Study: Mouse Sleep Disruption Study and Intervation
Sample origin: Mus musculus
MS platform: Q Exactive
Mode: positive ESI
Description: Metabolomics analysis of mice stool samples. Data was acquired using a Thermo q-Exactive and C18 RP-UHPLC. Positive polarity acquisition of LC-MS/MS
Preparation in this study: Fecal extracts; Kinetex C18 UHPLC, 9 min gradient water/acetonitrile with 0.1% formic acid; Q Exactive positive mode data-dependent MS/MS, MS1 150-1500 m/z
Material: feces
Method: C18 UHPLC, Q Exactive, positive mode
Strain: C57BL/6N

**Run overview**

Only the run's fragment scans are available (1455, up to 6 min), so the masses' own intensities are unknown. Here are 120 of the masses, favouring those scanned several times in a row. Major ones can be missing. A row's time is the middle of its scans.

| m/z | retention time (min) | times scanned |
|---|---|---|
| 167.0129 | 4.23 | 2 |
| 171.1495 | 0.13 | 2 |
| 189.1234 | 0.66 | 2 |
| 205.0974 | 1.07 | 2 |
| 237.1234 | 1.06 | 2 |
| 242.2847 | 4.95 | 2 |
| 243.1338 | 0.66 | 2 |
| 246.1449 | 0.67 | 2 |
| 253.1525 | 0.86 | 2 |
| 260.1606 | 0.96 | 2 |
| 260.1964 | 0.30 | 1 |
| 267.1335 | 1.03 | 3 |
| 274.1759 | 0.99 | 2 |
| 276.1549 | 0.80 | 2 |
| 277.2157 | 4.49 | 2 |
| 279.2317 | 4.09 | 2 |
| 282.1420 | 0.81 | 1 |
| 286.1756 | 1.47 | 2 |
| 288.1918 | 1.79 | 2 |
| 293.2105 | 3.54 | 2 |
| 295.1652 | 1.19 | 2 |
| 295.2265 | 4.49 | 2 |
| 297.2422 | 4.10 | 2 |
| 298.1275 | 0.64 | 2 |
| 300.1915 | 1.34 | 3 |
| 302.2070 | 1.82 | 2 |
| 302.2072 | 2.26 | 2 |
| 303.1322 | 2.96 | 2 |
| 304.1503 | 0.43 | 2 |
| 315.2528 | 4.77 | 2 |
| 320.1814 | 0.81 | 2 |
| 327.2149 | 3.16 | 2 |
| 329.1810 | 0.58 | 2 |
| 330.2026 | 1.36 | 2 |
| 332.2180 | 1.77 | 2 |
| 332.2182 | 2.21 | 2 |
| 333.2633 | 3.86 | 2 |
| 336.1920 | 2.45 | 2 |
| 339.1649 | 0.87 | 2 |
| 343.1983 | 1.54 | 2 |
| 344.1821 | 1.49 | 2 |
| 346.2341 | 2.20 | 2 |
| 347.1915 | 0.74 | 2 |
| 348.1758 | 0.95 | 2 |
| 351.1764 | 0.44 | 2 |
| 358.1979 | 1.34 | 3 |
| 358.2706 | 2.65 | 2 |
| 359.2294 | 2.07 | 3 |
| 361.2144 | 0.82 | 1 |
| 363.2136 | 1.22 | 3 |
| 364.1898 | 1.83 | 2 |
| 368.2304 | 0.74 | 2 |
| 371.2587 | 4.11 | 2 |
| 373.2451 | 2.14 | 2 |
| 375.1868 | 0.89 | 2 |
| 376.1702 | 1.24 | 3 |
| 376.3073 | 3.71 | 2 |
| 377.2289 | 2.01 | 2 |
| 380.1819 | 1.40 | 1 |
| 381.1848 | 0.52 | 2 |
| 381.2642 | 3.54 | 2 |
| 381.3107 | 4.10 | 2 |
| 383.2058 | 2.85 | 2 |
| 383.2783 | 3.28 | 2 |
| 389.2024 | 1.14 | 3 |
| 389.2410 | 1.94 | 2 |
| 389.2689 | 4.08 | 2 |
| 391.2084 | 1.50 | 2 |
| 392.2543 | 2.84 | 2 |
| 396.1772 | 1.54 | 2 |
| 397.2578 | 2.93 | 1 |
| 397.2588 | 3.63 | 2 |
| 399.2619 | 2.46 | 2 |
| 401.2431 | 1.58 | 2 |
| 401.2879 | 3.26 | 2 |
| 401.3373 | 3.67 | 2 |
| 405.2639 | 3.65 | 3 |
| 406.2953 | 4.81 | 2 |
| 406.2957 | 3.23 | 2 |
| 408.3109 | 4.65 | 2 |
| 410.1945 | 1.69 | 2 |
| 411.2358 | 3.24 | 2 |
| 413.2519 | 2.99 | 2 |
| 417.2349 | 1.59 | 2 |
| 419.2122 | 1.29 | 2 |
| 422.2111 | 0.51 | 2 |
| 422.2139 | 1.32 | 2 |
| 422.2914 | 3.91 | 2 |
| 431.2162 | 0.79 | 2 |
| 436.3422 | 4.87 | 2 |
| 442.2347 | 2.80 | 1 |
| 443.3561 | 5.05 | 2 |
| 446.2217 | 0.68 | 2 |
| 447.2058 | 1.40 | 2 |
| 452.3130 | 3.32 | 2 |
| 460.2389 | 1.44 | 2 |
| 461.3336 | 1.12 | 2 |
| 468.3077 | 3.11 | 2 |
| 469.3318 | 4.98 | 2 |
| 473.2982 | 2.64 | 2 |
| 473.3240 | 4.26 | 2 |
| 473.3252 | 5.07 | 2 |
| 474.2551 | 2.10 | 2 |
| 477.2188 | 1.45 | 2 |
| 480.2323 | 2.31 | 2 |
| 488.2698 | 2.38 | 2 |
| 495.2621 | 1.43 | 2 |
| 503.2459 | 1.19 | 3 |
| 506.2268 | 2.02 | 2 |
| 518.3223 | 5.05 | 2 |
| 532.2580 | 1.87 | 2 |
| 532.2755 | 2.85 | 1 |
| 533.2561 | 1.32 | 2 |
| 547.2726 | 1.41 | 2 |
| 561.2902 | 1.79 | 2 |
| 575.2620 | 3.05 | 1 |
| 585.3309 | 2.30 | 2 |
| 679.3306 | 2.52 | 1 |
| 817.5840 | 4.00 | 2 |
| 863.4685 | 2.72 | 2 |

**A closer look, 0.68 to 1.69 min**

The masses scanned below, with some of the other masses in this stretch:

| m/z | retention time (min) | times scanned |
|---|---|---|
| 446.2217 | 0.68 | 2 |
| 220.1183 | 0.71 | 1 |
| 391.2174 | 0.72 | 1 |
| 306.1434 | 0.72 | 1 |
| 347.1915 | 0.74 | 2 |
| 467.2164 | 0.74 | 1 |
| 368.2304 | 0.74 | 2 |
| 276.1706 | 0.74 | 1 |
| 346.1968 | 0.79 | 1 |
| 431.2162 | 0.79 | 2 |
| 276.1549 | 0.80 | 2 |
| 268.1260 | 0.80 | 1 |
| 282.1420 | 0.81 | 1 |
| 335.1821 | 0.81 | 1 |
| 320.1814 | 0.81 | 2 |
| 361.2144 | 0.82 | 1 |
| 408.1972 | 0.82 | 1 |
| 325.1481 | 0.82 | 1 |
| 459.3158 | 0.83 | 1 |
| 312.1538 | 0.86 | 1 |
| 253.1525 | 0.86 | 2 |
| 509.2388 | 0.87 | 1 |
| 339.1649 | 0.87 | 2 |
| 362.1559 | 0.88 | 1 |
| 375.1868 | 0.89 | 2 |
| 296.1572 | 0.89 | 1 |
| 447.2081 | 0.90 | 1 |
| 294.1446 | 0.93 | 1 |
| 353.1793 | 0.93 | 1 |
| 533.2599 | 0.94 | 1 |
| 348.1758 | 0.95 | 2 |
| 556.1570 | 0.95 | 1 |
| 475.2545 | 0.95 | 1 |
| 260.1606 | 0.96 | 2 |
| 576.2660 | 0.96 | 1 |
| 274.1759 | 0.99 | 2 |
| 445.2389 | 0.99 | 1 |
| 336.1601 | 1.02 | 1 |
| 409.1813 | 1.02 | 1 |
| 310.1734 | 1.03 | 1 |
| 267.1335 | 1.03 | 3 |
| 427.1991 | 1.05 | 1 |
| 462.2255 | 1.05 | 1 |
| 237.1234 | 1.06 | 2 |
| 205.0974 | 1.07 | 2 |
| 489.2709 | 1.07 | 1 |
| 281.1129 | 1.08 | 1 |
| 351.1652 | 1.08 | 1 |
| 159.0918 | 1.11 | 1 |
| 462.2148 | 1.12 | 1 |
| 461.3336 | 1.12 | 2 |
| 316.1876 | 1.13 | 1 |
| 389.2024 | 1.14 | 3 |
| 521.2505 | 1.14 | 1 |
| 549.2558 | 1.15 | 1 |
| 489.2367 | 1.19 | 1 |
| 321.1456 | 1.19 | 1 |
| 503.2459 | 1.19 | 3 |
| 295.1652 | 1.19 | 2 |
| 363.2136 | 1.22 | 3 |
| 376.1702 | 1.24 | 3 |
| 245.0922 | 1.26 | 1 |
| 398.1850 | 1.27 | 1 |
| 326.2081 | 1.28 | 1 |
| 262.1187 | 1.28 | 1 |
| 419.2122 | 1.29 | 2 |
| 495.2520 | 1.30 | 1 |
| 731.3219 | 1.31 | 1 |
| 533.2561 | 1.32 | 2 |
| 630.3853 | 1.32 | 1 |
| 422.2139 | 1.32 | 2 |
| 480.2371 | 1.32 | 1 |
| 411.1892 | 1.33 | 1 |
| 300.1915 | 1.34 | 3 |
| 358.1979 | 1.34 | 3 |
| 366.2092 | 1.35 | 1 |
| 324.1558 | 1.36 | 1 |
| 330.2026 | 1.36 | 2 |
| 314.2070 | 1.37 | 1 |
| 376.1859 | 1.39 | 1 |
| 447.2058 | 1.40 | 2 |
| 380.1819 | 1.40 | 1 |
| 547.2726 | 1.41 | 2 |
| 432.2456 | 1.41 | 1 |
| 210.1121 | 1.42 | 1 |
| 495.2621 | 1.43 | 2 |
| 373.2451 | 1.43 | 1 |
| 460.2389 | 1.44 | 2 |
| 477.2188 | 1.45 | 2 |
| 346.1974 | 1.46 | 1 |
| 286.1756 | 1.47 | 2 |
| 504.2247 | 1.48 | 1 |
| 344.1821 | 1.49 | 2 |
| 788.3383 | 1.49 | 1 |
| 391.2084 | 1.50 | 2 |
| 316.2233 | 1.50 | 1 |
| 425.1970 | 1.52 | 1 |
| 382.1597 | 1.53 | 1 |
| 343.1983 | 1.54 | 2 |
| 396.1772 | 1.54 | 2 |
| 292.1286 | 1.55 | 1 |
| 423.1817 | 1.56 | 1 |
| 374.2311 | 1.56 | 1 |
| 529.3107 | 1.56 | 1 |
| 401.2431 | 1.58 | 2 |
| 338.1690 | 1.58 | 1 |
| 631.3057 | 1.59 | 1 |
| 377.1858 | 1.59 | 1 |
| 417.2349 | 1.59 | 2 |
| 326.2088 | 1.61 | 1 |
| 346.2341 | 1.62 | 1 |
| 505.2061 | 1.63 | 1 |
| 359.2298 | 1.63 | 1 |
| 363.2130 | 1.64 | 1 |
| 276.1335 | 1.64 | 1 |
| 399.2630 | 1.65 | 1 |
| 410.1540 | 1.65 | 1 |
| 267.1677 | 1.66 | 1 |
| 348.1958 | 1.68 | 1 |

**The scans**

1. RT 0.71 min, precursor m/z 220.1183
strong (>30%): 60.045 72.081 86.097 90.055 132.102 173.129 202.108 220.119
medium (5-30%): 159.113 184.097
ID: [M+H]+ of C9H17NO5, probably pantothenic acid, CC(C)(CO)C(O)C(=O)NCCC(=O)O. Estimated probability 0.81.
Annotated peaks:
m/z 60.045 C2H6NO+
m/z 72.081 C4H10N+
m/z 86.097 C5H12N+
m/z 90.055 C3H8NO2+
m/z 132.102 C6H14NO2+
m/z 184.097 C9H14NO3+
m/z 202.108 C9H16NO4+
m/z 220.119 C9H18NO5+ precursor
Structure candidates for C9H17NO5 [M+H]+, most likely first:
pantothenic acid, CC(C)(CO)C(O)C(=O)NCCC(=O)O, p=0.81
none of these, p=0.19

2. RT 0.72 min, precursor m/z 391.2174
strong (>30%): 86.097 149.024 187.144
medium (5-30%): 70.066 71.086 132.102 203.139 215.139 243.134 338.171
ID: By mass alone: 86.097 C5H12N+, 71.086 C5H11+, 70.066 C4H8N+. Possible markers: 86.097 (leucine or isoleucine immonium). No formula scored well. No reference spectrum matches.

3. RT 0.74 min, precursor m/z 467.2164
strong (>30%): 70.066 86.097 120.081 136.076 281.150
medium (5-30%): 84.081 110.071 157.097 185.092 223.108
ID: Tentative composition C21H31N4O8+. Estimated probability 0.52.
Annotated peaks:
m/z 70.066 C4H8N+
m/z 84.081 C5H10N+
m/z 86.097 C5H12N+
m/z 110.071 C5H8N3+
m/z 136.076 C8H10NO+
m/z 157.097 C7H13N2O2+
m/z 185.092 C8H13N2O3+
m/z 223.108 C11H15N2O3+
m/z 281.150 C14H21N2O4+

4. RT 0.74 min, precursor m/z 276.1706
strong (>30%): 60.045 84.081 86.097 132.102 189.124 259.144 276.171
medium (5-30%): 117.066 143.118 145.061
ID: Tentative composition C15H22N3O2+. Estimated probability 0.79.
Annotated peaks:
m/z 60.045 C2H6NO+
m/z 84.081 C5H10N+
m/z 86.097 C5H12N+
m/z 117.066 C4H9N2O2+
m/z 132.102 C6H14NO2+
m/z 143.118 C7H15N2O+
m/z 259.144 C15H19N2O2+
m/z 276.171 C15H22N3O2+ precursor

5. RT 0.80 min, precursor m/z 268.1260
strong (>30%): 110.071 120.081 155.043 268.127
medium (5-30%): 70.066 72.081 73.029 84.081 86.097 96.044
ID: Likely formula C10H19N3O4 ([M+Na]+, ion C10H19N3NaO4+). Estimated probability 0.84. Likely class: Carboxylic acids and derivatives. Another ion of the same compound would help confirm this.
Annotated peaks:
m/z 70.066 C4H8N+
m/z 72.081 C4H10N+
m/z 73.029 C3H5O2+
m/z 84.081 C5H10N+
m/z 86.097 C5H12N+
m/z 96.044 C5H6NO+
m/z 110.071 C5H8N3+
m/z 155.043 C4H8N2NaO3+
m/z 268.127 C10H19N3NaO4+ precursor

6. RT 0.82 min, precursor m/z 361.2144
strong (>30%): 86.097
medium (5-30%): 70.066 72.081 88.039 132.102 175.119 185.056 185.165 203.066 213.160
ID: By mass alone: 88.039 C3H6NO2+, 86.097 C5H12N+, 72.081 C4H10N+, 70.066 C4H8N+. Possible markers: 70.066 (proline immonium). No formula scored well. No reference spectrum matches.

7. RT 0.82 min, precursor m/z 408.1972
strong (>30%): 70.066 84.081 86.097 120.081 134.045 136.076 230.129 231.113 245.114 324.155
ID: Tentative composition C16H30N3O9+. A better scan would help confirm this. Estimated probability 0.68.
Annotated peaks:
m/z 70.066 C4H8N+
m/z 84.081 C5H10N+
m/z 86.097 C5H12N+
m/z 134.045 C4H8NO4+
m/z 136.076 C8H10NO+
m/z 230.129 C13H16N3O+
m/z 231.113 C13H15N2O2+
m/z 245.114 C10H17N2O5+
m/z 324.155 C15H22N3O5+

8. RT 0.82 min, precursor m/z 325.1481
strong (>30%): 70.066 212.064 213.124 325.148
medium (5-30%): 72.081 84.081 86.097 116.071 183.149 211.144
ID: Tentative composition C12H22N4NaO5+. Estimated probability 0.50.
Annotated peaks:
m/z 70.066 C4H8N+
m/z 72.081 C4H10N+
m/z 84.081 C5H10N+
m/z 86.097 C5H12N+
m/z 116.071 C5H10NO2+
m/z 183.149 C10H19N2O+
m/z 211.144 C11H19N2O2+
m/z 212.064 C6H11N3NaO4+
m/z 213.124 C10H17N2O3+
m/z 325.148 C12H22N4NaO5+ precursor

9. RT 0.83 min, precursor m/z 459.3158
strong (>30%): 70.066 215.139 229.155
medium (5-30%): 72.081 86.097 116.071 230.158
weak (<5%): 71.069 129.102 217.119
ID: Tentative composition C22H43N4O6+. This spectrum alone may not be enough to confirm it. Estimated probability 0.64.
Annotated peaks:
m/z 70.066 C4H8N+
m/z 72.081 C4H10N+
m/z 86.097 C5H12N+
m/z 116.071 C5H10NO2+
m/z 129.102 C6H13N2O+
m/z 215.139 C10H19N2O3+
m/z 217.119 C9H17N2O4+
m/z 229.155 C11H21N2O3+

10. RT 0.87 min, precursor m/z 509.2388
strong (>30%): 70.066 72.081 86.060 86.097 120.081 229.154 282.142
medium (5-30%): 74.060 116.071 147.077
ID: By mass alone: 116.071 C5H10NO2+, 86.097 C5H12N+, 86.060 C4H8NO+, 74.060 C3H8NO+, 72.081 C4H10N+, 70.066 C4H8N+. Possible markers: 86.097 (leucine or isoleucine immonium), 70.066 (proline immonium). No formula scored well. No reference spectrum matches.

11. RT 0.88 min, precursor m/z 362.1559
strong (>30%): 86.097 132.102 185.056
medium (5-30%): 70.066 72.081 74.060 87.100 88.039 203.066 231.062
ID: Likely formula C14H23N3O8 ([M+H]+, ion C14H24N3O8+). Estimated probability 0.99. Likely class: Polypeptides.
Annotated peaks:
m/z 70.066 C4H8N+
m/z 72.081 C4H10N+
m/z 74.060 C3H8NO+
m/z 86.097 C5H12N+
m/z 88.039 C3H6NO2+
m/z 132.102 C6H14NO2+
m/z 185.056 C7H9N2O4+
m/z 203.066 C7H11N2O5+
m/z 231.062 C8H11N2O6+
Structure candidates for C14H23N3O8 [M+H]+, most likely first:
Asp-Asp-Leu, CC(C)CC(NC(=O)C(CC(=O)O)NC(=O)C(N)CC(=O)O)C(=O)O, p=0.06
Asp-Asp-Ile, CCC(C)C(NC(=O)C(CC(=O)O)NC(=O)C(N)CC(=O)O)C(=O)O, p=0.05
none of these, p=0.89

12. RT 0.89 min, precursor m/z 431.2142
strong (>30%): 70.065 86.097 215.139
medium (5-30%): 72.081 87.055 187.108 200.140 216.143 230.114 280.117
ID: Tentative composition C18H31N4O8+. Another ion of the same compound would help confirm this. Estimated probability 0.57.
Annotated peaks:
m/z 70.065 C4H8N+
m/z 72.081 C4H10N+
m/z 86.097 C5H12N+
m/z 87.055 C3H7N2O+
m/z 187.108 C8H15N2O3+
m/z 200.140 C9H18N3O2+
m/z 215.139 C10H19N2O3+
m/z 230.114 C9H16N3O4+
m/z 280.117 C14H18NO5+

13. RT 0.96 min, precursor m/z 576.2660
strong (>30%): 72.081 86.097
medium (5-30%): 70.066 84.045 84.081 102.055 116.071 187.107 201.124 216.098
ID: Tentative composition C27H38N5O9+. Estimated probability 0.60.
Annotated peaks:
m/z 70.066 C4H8N+
m/z 72.081 C4H10N+
m/z 84.045 C4H6NO+
m/z 84.081 C5H10N+
m/z 86.097 C5H12N+
m/z 102.055 C4H8NO2+
m/z 116.071 C5H10NO2+
m/z 187.107 C8H15N2O3+
m/z 201.124 C9H17N2O3+
m/z 216.098 C8H14N3O4+

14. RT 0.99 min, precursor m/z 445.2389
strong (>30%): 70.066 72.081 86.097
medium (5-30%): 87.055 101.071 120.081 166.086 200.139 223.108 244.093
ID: By mass alone: 101.071 C4H9N2O+, 87.055 C3H7N2O+, 86.097 C5H12N+, 72.081 C4H10N+, 70.066 C4H8N+. Possible markers: 86.097 (leucine or isoleucine immonium), 70.066 (proline immonium). No formula scored well. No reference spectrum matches.

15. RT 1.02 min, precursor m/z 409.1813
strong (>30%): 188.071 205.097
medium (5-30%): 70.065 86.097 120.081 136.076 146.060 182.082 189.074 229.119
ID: By mass alone: 86.097 C5H12N+, 70.065 C4H8N+. No formula scored well. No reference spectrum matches.

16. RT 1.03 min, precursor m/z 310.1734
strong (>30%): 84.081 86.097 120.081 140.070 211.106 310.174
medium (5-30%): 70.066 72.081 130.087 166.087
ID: Likely formula C13H25N3O4 ([M+Na]+, ion C13H25N3NaO4+). Estimated probability 0.73.
Annotated peaks:
m/z 70.066 C4H8N+
m/z 72.081 C4H10N+
m/z 84.081 C5H10N+
m/z 86.097 C5H12N+
m/z 130.087 C6H12NO2+
m/z 140.070 C7H10NO2+
m/z 166.087 C9H12NO2+
m/z 211.106 C8H16N2NaO3+
m/z 310.174 C13H25N3NaO4+ precursor

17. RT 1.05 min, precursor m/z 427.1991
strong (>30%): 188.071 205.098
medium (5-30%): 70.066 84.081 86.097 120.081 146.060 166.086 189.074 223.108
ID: By mass alone: 86.097 C5H12N+, 84.081 C5H10N+, 70.066 C4H8N+. Possible markers: 70.066 (proline immonium). No formula scored well. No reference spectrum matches.

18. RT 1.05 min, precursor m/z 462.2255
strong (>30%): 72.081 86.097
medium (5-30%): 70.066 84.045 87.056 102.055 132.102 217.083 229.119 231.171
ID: By mass alone: 102.055 C4H8NO2+, 87.056 C3H7N2O+, 86.097 C5H12N+, 84.045 C4H6NO+, 72.081 C4H10N+, 70.066 C4H8N+. Possible markers: 86.097 (leucine or isoleucine immonium), 84.045 (glutamate or glutamine fragment), 70.066 (proline immonium). No formula scored well. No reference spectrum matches.

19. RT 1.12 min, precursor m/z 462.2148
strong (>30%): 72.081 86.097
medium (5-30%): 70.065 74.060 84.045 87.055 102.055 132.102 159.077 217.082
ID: Tentative composition C24H32NO8+. This spectrum alone may not be enough to confirm it. Estimated probability 0.54.
Annotated peaks:
m/z 70.065 C4H8N+
m/z 72.081 C4H10N+
m/z 74.060 C3H8NO+
m/z 84.045 C4H6NO+
m/z 86.097 C5H12N+
m/z 102.055 C4H8NO2+
m/z 132.102 C6H14NO2+

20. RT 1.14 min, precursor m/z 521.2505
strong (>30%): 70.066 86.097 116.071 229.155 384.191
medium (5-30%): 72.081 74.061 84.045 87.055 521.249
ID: Likely formula C25H34N6O5 ([M+Na]+, ion C25H34N6NaO5+). Another ion of the same compound would help confirm this. Estimated probability 0.77.
Annotated peaks:
m/z 70.066 C4H8N+
m/z 72.081 C4H10N+
m/z 74.061 C3H8NO+
m/z 84.045 C4H6NO+
m/z 86.097 C5H12N+
m/z 87.055 C3H7N2O+
m/z 116.071 C5H10NO2+
m/z 229.155 C11H21N2O3+
m/z 521.249 C25H34N6NaO5+ precursor

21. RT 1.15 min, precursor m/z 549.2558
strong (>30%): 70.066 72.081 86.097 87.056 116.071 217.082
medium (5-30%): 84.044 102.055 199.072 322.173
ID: By mass alone: 116.071 C5H10NO2+, 102.055 C4H8NO2+, 87.056 C3H7N2O+, 86.097 C5H12N+, 84.044 C4H6NO+, 72.081 C4H10N+, 70.066 C4H8N+. Possible markers: 86.097 (leucine or isoleucine immonium), 84.044 (glutamate or glutamine fragment), 70.066 (proline immonium). No formula scored well. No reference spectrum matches.

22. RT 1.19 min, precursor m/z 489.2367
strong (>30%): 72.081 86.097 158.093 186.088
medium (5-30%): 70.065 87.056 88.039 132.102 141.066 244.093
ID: By mass alone: 141.066 C6H9N2O2+, 88.039 C3H6NO2+, 87.056 C3H7N2O+, 86.097 C5H12N+, 72.081 C4H10N+, 70.065 C4H8N+. Possible markers: 86.097 (leucine or isoleucine immonium), 70.065 (proline immonium). No formula scored well. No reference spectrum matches.

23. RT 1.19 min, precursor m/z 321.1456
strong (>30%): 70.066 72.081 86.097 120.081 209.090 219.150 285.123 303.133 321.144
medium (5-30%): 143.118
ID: Tentative composition C16H21N2O5+. Estimated probability 0.74.
Annotated peaks:
m/z 70.066 C4H8N+
m/z 72.081 C4H10N+
m/z 86.097 C5H12N+
m/z 143.118 C7H15N2O+
m/z 219.150 C13H19N2O+
m/z 285.123 C16H17N2O3+
m/z 303.133 C16H19N2O4+
m/z 321.144 C16H21N2O5+ precursor

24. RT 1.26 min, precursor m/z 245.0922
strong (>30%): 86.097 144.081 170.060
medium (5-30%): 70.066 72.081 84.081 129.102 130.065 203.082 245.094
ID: Tentative composition C13H13N2O3+. Another ion of the same compound would help confirm this. Estimated probability 0.89.
Annotated peaks:
m/z 70.066 C4H8N+
m/z 130.065 C9H8N+
m/z 144.081 C10H10N+
m/z 170.060 C11H8NO+
m/z 203.082 C11H11N2O2+
m/z 245.094 C13H13N2O3+ precursor

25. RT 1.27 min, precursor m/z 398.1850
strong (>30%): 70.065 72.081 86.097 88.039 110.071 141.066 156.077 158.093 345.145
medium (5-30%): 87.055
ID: By mass alone: 141.066 C6H9N2O2+, 88.039 C3H6NO2+, 87.055 C3H7N2O+, 86.097 C5H12N+, 72.081 C4H10N+, 70.065 C4H8N+. Possible markers: 86.097 (leucine or isoleucine immonium), 70.065 (proline immonium). Tentative formulas, best first: C17H28N5O4S+ 0.16. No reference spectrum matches.

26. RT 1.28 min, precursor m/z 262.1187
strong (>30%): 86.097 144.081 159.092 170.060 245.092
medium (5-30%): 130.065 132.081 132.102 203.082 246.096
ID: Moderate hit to Trp-gly, NC(Cc1c[nH]c2ccccc12)C(=O)NCC(=O)O; C13H15N3O3 as [M+H]+. The formula is firmer than the structure.
Annotated peaks:
m/z 130.065 C9H8N+
m/z 132.081 C9H10N+
m/z 144.081 C10H10N+
m/z 159.092 C10H11N2+
m/z 170.060 C11H8NO+
m/z 203.082 C11H11N2O2+
m/z 245.092 C13H13N2O3+

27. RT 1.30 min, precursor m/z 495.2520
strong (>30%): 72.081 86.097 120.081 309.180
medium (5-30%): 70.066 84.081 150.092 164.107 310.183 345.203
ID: By mass alone: 86.097 C5H12N+, 84.081 C5H10N+, 72.081 C4H10N+, 70.066 C4H8N+. Possible markers: 86.097 (leucine or isoleucine immonium), 84.081 (lysine or pipecolate immonium), 70.066 (proline immonium). Tentative formulas, best first: C25H39N2O6S+ 0.13. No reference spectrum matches.

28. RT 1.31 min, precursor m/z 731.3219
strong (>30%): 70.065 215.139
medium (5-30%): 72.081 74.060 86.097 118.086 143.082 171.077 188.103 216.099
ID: Likely formula C29H46N8O14 ([M+H]+, ion C29H47N8O14+). Estimated probability 0.77.
Annotated peaks:
m/z 70.065 C4H8N+
m/z 72.081 C4H10N+
m/z 74.060 C3H8NO+
m/z 86.097 C5H12N+
m/z 118.086 C5H12NO2+
m/z 143.082 C6H11N2O2+
m/z 171.077 C7H11N2O3+
m/z 188.103 C7H14N3O3+
m/z 215.139 C10H19N2O3+

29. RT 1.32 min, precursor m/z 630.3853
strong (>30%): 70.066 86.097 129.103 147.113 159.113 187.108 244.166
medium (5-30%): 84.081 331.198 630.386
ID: Likely formula C28H51N7O9 ([M+H]+, ion C28H52N7O9+). Estimated probability 0.85.
Annotated peaks:
m/z 70.066 C4H8N+
m/z 84.081 C5H10N+
m/z 86.097 C5H12N+
m/z 129.103 C6H13N2O+
m/z 147.113 C6H15N2O2+
m/z 159.113 C7H15N2O2+
m/z 187.108 C8H15N2O3+
m/z 244.166 C11H22N3O3+
m/z 331.198 C14H27N4O5+
m/z 630.386 C28H52N7O9+ precursor

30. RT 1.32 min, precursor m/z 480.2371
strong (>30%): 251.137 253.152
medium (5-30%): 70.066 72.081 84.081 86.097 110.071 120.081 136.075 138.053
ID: By mass alone: 86.097 C5H12N+, 84.081 C5H10N+, 72.081 C4H10N+, 70.066 C4H8N+. Possible markers: 86.097 (leucine or isoleucine immonium), 70.066 (proline immonium). No formula scored well. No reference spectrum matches.

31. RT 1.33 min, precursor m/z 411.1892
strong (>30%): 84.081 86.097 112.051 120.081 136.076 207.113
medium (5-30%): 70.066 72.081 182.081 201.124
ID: By mass alone: 86.097 C5H12N+, 84.081 C5H10N+, 72.081 C4H10N+, 70.066 C4H8N+. Possible markers: 86.097 (leucine or isoleucine immonium), 84.081 (lysine or pipecolate immonium), 70.066 (proline immonium). No formula scored well. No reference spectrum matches.

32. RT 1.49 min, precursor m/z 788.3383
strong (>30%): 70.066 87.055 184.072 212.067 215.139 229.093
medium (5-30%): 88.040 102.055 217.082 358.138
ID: By mass alone: 102.055 C4H8NO2+, 88.040 C3H6NO2+, 87.055 C3H7N2O+, 70.066 C4H8N+. Possible markers: 70.066 (proline immonium). No formula scored well. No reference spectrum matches.

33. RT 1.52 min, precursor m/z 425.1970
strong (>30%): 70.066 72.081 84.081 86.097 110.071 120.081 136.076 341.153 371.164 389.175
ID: Neutral losses: 2 H2O to 389.175, 3 H2O to 371.164. By mass alone: 86.097 C5H12N+, 84.081 C5H10N+, 72.081 C4H10N+, 70.066 C4H8N+. Possible markers: 86.097 (leucine or isoleucine immonium), 84.081 (lysine or pipecolate immonium), 70.066 (proline immonium). Tentative formulas, best first: C26H25N4O2+ 0.31. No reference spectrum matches.

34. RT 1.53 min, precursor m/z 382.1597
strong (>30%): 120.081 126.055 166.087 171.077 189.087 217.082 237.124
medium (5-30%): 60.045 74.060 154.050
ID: Likely formula C17H23N3O7 ([M+H]+, ion C17H24N3O7+). Estimated probability 0.99. Likely class: Polypeptides.
Annotated peaks:
m/z 60.045 C2H6NO+
m/z 74.060 C3H8NO+
m/z 126.055 C6H8NO2+
m/z 154.050 C7H8NO3+
m/z 166.087 C9H12NO2+
m/z 171.077 C7H11N2O3+
m/z 189.087 C7H13N2O4+
m/z 217.082 C8H13N2O5+
m/z 237.124 C12H17N2O3+
Structure candidates for C17H23N3O7 [M+H]+, most likely first:
Thr-Asp-Phe, CC(O)C(N)C(=O)NC(CC(=O)O)C(=O)NC(Cc1ccccc1)C(=O)O, p=0.13
Asp-Thr-Phe, CC(O)C(NC(=O)C(N)CC(=O)O)C(=O)NC(Cc1ccccc1)C(=O)O, p=0.05
none of these, p=0.82

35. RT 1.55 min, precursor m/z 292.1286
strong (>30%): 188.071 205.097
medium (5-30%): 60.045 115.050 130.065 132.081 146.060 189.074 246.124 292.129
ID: [M+H]+ of C14H17N3O4; probably NC(CO)C(=O)NC(Cc1c[nH]c2ccccc12)C(=O)O or a near isomer. Estimated probability 0.73. Likely class: Carboxylic acids and derivatives.
Annotated peaks:
m/z 60.045 C2H6NO+
m/z 115.050 C4H7N2O2+
m/z 130.065 C9H8N+
m/z 132.081 C9H10N+
m/z 146.060 C9H8NO+
m/z 188.071 C11H10NO2+
m/z 205.097 C11H13N2O2+
m/z 246.124 C13H16N3O2+
m/z 292.129 C14H18N3O4+ precursor

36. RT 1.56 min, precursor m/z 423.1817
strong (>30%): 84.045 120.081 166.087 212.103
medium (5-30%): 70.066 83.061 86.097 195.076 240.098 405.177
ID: By mass alone: 86.097 C5H12N+, 84.045 C4H6NO+, 83.061 C4H7N2+, 70.066 C4H8N+. Possible markers: 86.097 (leucine or isoleucine immonium), 84.045 (glutamate or glutamine fragment), 70.066 (proline immonium). No formula scored well. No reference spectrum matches.

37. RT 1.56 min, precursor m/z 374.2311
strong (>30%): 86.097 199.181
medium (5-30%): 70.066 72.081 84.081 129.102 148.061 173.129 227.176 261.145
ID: Tentatively Ile-Ile-Glu, CCC(C)C(N)C(=O)NC(C(=O)NC(CCC(=O)O)C(=O)O)C(C)CC or a related isomer (C17H31N3O6, [M+H]+). Estimated probability 0.51.
Annotated peaks:
m/z 70.066 C4H8N+
m/z 72.081 C4H10N+
m/z 84.081 C5H10N+
m/z 86.097 C5H12N+
m/z 129.102 C6H13N2O+
m/z 148.061 C5H10NO4+
m/z 173.129 C8H17N2O2+
m/z 199.181 C11H23N2O+
m/z 227.176 C12H23N2O2+
m/z 261.145 C11H21N2O5+
Structure candidates for C17H31N3O6 [M+H]+, most likely first:
Ile-Ile-Glu, CCC(C)C(N)C(=O)NC(C(=O)NC(CCC(=O)O)C(=O)O)C(C)CC, p=0.16
Leu-Leu-Glu, CC(C)CC(N)C(=O)NC(CC(C)C)C(=O)NC(CCC(=O)O)C(=O)O, p=0.10
Ile-Leu-Glu, CCC(C)C(N)C(=O)NC(CC(C)C)C(=O)NC(CCC(=O)O)C(=O)O, p=0.07
Leu-Ile-Glu, CCC(C)C(NC(=O)C(N)CC(C)C)C(=O)NC(CCC(=O)O)C(=O)O, p=0.05
none of these, p=0.62

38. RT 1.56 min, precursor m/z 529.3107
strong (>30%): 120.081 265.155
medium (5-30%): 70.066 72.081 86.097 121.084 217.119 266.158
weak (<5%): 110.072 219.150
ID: By mass alone: 86.097 C5H12N+, 72.081 C4H10N+, 70.066 C4H8N+. Possible markers: 70.066 (proline immonium). No formula scored well. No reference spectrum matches.

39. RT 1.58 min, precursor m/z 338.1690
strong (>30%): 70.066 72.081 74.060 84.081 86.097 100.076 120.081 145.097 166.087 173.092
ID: Tentatively Thr-Ala-Phe, CC(NC(=O)C(N)C(C)O)C(=O)NC(Cc1ccccc1)C(=O)O or a related isomer (C16H23N3O5, [M+H]+). Estimated probability 0.52.
Annotated peaks:
m/z 70.066 C4H8N+
m/z 72.081 C4H10N+
m/z 74.060 C3H8NO+
m/z 84.081 C5H10N+
m/z 86.097 C5H12N+
m/z 100.076 C5H10NO+
m/z 145.097 C6H13N2O2+
m/z 166.087 C9H12NO2+
m/z 173.092 C7H13N2O3+
Structure candidates for C16H23N3O5 [M+H]+, most likely first:
Thr-Ala-Phe, CC(NC(=O)C(N)C(C)O)C(=O)NC(Cc1ccccc1)C(=O)O, p=0.27
Ala-Thr-Phe, CC(N)C(=O)NC(C(=O)NC(Cc1ccccc1)C(=O)O)C(C)O, p=0.05
none of these, p=0.68

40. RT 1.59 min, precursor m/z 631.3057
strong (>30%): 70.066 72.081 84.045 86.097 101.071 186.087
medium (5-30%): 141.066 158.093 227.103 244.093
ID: By mass alone: 141.066 C6H9N2O2+, 101.071 C4H9N2O+, 86.097 C5H12N+, 84.045 C4H6NO+, 72.081 C4H10N+, 70.066 C4H8N+. Possible markers: 86.097 (leucine or isoleucine immonium), 84.045 (glutamate or glutamine fragment), 70.066 (proline immonium). No formula scored well. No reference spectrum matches.

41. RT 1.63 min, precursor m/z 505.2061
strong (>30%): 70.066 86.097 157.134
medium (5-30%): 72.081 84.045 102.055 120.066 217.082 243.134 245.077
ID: By mass alone: 102.055 C4H8NO2+, 86.097 C5H12N+, 84.045 C4H6NO+, 72.081 C4H10N+, 70.066 C4H8N+. Possible markers: 86.097 (leucine or isoleucine immonium), 84.045 (glutamate or glutamine fragment), 70.066 (proline immonium). Tentative formulas, best first: C21H33N2O12+ 0.10. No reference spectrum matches.

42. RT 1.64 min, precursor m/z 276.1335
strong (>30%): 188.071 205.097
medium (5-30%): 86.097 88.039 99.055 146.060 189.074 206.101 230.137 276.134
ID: [M+H]+ of C14H17N3O3; probably Alanyl-tryptophan, CC(N)C(=O)NC(Cc1c[nH]c2ccccc12)C(=O)O or a near isomer. Estimated probability 0.73.
Annotated peaks:
m/z 86.097 C5H12N+
m/z 88.039 C3H6NO2+
m/z 99.055 C4H7N2O+
m/z 146.060 C9H8NO+
m/z 188.071 C11H10NO2+
m/z 205.097 C11H13N2O2+
m/z 276.134 C14H18N3O3+ precursor

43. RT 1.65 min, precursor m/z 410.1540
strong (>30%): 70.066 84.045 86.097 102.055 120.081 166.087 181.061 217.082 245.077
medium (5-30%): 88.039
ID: Tentative composition C18H24N3O8+. A better scan would help confirm this. Estimated probability 0.61.
Annotated peaks:
m/z 70.066 C4H8N+
m/z 84.045 C4H6NO+
m/z 86.097 C5H12N+
m/z 88.039 C3H6NO2+
m/z 102.055 C4H8NO2+
m/z 166.087 C9H12NO2+
m/z 181.061 C8H9N2O3+
m/z 217.082 C8H13N2O5+
m/z 245.077 C9H13N2O6+
Structure candidates for C18H23N3O8 [M+H]+, most likely first:
Asp-Glu-Phe, NC(CC(=O)O)C(=O)NC(CCC(=O)O)C(=O)NC(Cc1ccccc1)C(=O)O, p=0.33
none of these, p=0.67

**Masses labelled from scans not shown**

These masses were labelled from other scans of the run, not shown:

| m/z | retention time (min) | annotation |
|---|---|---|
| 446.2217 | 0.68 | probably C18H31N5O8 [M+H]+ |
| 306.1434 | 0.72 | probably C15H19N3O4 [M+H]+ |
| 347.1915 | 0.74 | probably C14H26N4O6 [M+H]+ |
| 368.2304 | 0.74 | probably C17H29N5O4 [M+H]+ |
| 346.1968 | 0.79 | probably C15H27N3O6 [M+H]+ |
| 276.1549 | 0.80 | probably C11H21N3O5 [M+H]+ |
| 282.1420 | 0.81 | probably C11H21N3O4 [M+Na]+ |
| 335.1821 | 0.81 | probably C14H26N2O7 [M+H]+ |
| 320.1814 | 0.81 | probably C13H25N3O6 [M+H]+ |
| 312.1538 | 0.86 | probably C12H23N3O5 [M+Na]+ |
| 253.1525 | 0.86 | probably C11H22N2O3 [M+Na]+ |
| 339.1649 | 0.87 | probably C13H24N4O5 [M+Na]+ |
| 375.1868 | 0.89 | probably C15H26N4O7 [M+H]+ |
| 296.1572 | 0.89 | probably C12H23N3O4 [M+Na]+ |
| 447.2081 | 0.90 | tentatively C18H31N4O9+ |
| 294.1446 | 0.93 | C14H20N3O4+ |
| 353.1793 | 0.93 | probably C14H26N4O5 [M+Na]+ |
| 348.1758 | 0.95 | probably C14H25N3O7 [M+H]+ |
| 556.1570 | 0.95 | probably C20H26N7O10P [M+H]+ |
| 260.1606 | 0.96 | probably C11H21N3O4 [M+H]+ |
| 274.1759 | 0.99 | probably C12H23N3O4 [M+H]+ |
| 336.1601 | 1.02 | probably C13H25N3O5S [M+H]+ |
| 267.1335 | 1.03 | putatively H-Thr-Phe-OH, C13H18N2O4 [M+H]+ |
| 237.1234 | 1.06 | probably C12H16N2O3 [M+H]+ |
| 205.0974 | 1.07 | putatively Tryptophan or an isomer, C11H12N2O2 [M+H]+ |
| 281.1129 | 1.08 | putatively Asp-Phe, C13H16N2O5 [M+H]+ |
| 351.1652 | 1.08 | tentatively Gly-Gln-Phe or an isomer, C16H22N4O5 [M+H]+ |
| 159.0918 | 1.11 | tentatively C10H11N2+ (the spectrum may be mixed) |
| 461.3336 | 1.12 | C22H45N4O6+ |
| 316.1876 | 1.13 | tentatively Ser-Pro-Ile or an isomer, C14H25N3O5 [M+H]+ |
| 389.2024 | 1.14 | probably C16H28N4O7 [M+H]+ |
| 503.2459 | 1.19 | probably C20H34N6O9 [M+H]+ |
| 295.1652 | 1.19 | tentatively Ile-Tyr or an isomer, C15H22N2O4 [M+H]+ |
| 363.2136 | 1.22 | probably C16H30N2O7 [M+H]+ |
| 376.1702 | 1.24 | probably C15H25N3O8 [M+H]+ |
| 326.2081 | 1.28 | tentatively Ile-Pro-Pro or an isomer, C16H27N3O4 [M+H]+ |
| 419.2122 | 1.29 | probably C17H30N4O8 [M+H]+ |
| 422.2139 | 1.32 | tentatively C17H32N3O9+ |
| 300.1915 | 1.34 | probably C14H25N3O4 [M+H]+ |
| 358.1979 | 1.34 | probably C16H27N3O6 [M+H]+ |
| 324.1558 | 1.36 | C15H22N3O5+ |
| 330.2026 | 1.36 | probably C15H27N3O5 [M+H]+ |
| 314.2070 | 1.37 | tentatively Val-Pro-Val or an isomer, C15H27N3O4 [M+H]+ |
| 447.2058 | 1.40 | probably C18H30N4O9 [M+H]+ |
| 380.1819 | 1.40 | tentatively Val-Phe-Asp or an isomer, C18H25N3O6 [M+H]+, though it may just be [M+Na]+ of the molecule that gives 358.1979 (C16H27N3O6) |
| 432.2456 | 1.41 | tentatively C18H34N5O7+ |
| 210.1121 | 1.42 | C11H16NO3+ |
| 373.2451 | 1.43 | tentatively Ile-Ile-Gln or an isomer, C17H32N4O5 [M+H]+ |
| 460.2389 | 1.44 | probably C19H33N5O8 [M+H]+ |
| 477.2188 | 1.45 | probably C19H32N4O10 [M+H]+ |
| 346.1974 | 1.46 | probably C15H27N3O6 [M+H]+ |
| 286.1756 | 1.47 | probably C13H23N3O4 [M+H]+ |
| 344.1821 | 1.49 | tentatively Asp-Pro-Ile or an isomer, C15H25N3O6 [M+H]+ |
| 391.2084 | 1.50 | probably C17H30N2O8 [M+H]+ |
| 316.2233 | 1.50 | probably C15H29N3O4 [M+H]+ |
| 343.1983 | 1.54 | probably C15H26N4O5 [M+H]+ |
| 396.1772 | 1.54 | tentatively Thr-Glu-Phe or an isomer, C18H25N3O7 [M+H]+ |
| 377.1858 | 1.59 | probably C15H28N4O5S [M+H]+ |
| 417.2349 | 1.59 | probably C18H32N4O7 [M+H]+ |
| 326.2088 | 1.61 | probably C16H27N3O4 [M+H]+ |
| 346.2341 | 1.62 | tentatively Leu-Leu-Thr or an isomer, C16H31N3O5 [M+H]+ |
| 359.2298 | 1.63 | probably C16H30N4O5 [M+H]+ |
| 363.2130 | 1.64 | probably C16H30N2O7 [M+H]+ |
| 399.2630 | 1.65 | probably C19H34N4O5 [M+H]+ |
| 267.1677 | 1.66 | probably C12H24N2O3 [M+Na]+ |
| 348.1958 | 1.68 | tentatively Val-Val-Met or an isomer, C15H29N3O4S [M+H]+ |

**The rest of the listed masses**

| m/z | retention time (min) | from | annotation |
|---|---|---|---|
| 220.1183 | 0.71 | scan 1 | likely pantothenic acid, C9H17NO5 [M+H]+ |
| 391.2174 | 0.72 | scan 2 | unknown |
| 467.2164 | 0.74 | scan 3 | tentatively C21H31N4O8+ |
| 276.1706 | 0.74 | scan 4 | tentatively C15H22N3O2+ |
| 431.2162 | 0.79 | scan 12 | tentatively C18H31N4O8+ |
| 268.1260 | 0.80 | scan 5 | probably C10H19N3O4 [M+Na]+ |
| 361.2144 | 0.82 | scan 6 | unknown |
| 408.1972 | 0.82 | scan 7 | tentatively C16H30N3O9+ |
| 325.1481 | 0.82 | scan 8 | tentatively C12H22N4NaO5+ |
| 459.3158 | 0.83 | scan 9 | tentatively C22H43N4O6+ |
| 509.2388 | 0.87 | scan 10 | unknown |
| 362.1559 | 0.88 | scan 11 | probably C14H23N3O8 [M+H]+ |
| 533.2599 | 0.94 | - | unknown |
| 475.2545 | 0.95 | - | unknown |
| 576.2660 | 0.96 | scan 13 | tentatively C27H38N5O9+ |
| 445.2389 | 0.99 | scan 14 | unknown |
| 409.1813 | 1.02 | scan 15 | unknown |
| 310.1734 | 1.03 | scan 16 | probably C13H25N3O4 [M+Na]+ |
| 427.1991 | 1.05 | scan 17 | unknown |
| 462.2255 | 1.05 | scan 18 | unknown |
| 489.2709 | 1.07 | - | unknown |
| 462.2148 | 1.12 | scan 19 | tentatively C24H32NO8+ |
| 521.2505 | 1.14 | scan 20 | probably C25H34N6O5 [M+Na]+ |
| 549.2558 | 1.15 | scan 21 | unknown |
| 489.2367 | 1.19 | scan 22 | unknown |
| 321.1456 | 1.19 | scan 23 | tentatively C16H21N2O5+ |
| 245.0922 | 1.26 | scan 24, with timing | probably [M+H-NH3]+ of the molecule that gives 262.1187 (tentatively Trp-gly or an isomer) |
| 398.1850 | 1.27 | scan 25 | unknown |
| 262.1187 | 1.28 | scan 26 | tentatively Trp-gly or an isomer, C13H15N3O3 [M+H]+ |
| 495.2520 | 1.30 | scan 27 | unknown |
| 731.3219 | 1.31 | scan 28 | probably C29H46N8O14 [M+H]+ |
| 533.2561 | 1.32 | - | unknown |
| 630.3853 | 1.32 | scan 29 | probably C28H51N7O9 [M+H]+ |
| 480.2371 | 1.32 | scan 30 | unknown |
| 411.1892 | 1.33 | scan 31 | unknown |
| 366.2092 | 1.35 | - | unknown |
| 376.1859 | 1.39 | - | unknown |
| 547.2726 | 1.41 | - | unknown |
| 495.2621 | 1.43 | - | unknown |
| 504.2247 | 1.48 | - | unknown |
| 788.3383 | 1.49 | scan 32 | unknown |
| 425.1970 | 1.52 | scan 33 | unknown |
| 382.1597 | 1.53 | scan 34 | probably C17H23N3O7 [M+H]+ |
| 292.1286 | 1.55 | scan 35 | likely NC(CO)C(=O)NC(Cc1c[nH]c2ccccc12)C(=O)O or an isomer, C14H17N3O4 [M+H]+ |
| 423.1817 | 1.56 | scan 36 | unknown |
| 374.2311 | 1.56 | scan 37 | tentatively Ile-Ile-Glu or an isomer, C17H31N3O6 [M+H]+ |
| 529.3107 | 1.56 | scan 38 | unknown |
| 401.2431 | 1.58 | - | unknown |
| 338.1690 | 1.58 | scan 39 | tentatively Thr-Ala-Phe or an isomer, C16H23N3O5 [M+H]+ |
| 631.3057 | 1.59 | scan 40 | unknown |
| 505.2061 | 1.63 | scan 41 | unknown |
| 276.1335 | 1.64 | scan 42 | likely Alanyl-tryptophan or an isomer, C14H17N3O3 [M+H]+ |
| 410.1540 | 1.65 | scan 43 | tentatively C18H24N3O8+ |

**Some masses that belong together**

- At 1.28 min, 2 masses probably come from one molecule, tentatively Trp-gly or an isomer (C13H15N3O3): 262.1187 [M+H]+ and 245.0922 [M+H-NH3]+.